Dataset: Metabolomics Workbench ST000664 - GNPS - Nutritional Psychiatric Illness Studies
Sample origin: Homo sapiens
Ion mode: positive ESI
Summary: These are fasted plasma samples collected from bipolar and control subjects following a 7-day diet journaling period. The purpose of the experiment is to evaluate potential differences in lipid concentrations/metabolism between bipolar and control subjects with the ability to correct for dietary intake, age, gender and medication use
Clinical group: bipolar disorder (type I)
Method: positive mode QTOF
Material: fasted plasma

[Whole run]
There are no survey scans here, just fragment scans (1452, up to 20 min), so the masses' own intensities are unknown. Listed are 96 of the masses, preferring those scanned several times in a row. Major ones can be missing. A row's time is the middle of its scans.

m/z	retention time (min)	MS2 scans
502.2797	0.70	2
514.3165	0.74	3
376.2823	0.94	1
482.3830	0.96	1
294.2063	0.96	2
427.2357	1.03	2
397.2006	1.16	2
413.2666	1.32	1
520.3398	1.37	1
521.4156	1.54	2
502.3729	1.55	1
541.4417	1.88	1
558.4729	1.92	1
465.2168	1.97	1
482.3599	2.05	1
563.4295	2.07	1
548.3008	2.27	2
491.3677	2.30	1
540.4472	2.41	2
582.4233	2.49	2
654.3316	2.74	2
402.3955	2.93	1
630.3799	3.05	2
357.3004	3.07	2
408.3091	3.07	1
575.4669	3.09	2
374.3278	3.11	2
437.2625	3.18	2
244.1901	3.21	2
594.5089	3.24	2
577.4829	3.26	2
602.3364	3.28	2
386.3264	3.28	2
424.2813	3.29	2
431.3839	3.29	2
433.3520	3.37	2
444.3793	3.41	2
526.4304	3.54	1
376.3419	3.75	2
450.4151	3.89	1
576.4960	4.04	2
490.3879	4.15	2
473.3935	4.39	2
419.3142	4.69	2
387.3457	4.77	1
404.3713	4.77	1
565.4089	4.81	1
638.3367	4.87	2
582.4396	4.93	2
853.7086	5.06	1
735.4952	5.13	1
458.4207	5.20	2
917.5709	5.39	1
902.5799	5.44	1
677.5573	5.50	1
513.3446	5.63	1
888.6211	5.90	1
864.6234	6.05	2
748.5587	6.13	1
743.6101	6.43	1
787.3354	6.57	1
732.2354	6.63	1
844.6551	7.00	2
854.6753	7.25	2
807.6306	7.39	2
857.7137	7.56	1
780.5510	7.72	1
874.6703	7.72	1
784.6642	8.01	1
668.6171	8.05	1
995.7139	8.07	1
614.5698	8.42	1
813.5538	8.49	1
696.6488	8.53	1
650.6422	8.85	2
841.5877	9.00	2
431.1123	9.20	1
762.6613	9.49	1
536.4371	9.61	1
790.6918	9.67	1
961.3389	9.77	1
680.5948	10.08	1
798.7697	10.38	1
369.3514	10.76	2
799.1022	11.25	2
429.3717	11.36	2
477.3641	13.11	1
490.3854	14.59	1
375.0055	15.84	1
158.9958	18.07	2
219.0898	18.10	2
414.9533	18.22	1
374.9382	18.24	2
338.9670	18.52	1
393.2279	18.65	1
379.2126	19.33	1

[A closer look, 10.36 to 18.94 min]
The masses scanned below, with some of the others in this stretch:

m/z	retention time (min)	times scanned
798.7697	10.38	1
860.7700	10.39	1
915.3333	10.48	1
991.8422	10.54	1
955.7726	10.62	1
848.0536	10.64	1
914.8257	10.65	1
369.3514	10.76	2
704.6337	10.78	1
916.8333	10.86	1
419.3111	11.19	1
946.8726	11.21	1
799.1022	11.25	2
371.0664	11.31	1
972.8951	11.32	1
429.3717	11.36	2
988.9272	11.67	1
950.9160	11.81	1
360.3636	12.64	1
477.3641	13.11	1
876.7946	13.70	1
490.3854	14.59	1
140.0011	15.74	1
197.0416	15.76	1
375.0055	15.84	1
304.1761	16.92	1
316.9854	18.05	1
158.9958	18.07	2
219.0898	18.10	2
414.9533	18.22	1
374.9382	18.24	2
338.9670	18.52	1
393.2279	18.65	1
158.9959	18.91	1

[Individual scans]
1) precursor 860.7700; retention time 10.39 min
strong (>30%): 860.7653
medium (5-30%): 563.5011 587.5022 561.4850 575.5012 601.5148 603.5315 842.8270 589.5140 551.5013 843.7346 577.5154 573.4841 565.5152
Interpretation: Formula only (level 4): ion C54H102NO6+; adduct uncertain.
Peak formulas, by exact mass:
860.7653 = C54H102NO6+ precursor
587.5022 = C38H67O4+
575.5012 = C37H67O4+
563.5011 = C36H67O4+
551.5013 = C35H67O4+

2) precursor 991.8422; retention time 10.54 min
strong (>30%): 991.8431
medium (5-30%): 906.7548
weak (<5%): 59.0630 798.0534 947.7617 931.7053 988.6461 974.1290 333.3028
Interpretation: Composition C63H111N2O6+; not identified further. This ion alone may not settle the call.
Peak formulas, by exact mass:
991.8431 = C63H111N2O6+ precursor
906.7548 = C58H100NO6+ (loss of C5H11N)

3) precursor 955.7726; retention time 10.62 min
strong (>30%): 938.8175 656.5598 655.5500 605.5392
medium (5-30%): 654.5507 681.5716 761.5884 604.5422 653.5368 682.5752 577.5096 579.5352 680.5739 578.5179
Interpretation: Composition C61H104NaO6+; not identified further. This ion alone may not settle the call.

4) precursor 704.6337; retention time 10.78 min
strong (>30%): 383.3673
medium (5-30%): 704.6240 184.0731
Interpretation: [M+NH4]+ of C48H78O2; a weak lead is CCCCCC=CCC=CCC=CCCCCCCC(=O)OC1CCC2(C)C(=CCC3C2CCC2(C)C(C(C)C=CC(C)C(C)C)CCC32)C1 or something close to it. Class: Steroids and steroid derivatives.
Peak formulas, by exact mass:
383.3673 = C28H47+

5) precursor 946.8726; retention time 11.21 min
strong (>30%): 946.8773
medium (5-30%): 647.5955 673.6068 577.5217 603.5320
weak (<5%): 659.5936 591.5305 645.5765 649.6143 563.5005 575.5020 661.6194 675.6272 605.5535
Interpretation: Level 3: C60H112O6 | [M+NH4]+ | TG 57:2 or isomer. Belongs to triacylglycerol.
Peak formulas, by exact mass:
946.8773 = C60H116NO6+ precursor
647.5955 = C42H79O4+
603.5320 = C39H71O4+
577.5217 = C37H69O4+

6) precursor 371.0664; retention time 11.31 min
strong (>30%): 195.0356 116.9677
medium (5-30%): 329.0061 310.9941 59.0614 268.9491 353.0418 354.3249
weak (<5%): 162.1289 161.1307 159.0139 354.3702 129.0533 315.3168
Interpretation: Neutral losses: C6H8O6 to 195.0356. Small ions: 59.0614 C2H7N2+. Ranked ion formulas (unconfirmed): C16H14F3N2O3S+, score 0.18. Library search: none.

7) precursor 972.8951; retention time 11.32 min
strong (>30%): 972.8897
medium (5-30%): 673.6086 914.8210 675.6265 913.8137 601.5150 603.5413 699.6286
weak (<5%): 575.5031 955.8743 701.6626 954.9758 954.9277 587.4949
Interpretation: Level 4: C62H118NO6+.
Peak formulas, by exact mass:
972.8897 = C62H118NO6+ precursor
955.8743 = C62H115O6+ (loss of NH3)
914.8210 = C58H108NO6+ (loss of C4H10)
701.6626 = C43H89O6+
699.6286 = C46H83O4+
675.6265 = C44H83O4+
575.5031 = C37H67O4+

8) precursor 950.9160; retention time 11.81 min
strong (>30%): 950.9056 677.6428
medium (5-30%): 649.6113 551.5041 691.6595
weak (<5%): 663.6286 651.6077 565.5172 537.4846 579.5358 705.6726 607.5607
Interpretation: Tentative composition C60H120NO6+.
Peak formulas, by exact mass:
950.9056 = C60H120NO6+ precursor
705.6726 = C46H89O4+
691.6595 = C45H87O4+
677.6428 = C44H85O4+
663.6286 = C43H83O4+
649.6113 = C42H81O4+
579.5358 = C37H71O4+
565.5172 = C36H69O4+
551.5041 = C35H67O4+

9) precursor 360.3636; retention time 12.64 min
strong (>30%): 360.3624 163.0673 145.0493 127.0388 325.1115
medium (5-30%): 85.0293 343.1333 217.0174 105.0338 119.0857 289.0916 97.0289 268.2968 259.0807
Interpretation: Small ions: 119.0857 C9H11+, 97.0289 C5H5O2+, 85.0293 C4H5O2+. Formula: undetermined. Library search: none.

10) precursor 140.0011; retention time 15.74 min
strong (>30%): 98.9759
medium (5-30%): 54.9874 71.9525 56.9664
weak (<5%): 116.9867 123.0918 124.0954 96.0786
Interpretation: Likely inorganic or metal-containing ion.

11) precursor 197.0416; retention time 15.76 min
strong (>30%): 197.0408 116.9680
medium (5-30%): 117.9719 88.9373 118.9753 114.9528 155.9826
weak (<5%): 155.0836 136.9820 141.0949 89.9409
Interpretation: Likely inorganic or metal-containing ion.

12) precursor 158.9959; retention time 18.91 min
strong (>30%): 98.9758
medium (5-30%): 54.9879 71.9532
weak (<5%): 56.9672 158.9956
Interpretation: Likely inorganic or metal-containing ion.

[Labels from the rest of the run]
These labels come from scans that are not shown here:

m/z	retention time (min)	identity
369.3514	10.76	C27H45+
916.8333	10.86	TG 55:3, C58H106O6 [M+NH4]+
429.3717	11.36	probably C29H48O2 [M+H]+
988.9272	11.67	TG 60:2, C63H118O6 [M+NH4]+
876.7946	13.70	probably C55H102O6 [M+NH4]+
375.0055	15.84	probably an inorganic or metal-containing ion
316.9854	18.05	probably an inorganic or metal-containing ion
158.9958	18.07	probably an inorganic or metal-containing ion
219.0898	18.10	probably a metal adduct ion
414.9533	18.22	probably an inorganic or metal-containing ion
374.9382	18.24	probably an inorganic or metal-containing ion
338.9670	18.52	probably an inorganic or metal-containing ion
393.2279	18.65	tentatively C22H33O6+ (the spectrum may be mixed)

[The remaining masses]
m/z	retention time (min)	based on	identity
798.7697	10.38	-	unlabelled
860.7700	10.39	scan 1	C54H102NO6+
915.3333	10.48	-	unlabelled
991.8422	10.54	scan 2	probably C63H111N2O6+
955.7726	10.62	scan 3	probably C61H104NaO6+
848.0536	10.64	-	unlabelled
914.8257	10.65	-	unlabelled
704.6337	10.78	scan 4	tentatively CCCCCC=CCC=CCC=CCCCCCCC(=O)OC1CCC2(C)C(=CCC3C2CCC2(C)C(C(C)C=CC(C)C(C)C)CCC32)C1 or an isomer, C48H78O2 [M+NH4]+
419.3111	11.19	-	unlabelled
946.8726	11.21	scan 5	tentatively TG 57:2 or an isomer, C60H112O6 [M+NH4]+
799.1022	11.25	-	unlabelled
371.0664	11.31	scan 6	unlabelled
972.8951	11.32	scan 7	C62H118NO6+
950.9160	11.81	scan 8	tentatively C60H120NO6+
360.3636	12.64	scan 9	unlabelled
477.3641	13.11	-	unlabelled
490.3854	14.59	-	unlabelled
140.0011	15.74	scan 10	probably an inorganic or metal-containing ion
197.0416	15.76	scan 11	probably an inorganic or metal-containing ion
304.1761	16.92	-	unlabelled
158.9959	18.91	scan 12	probably an inorganic or metal-containing ion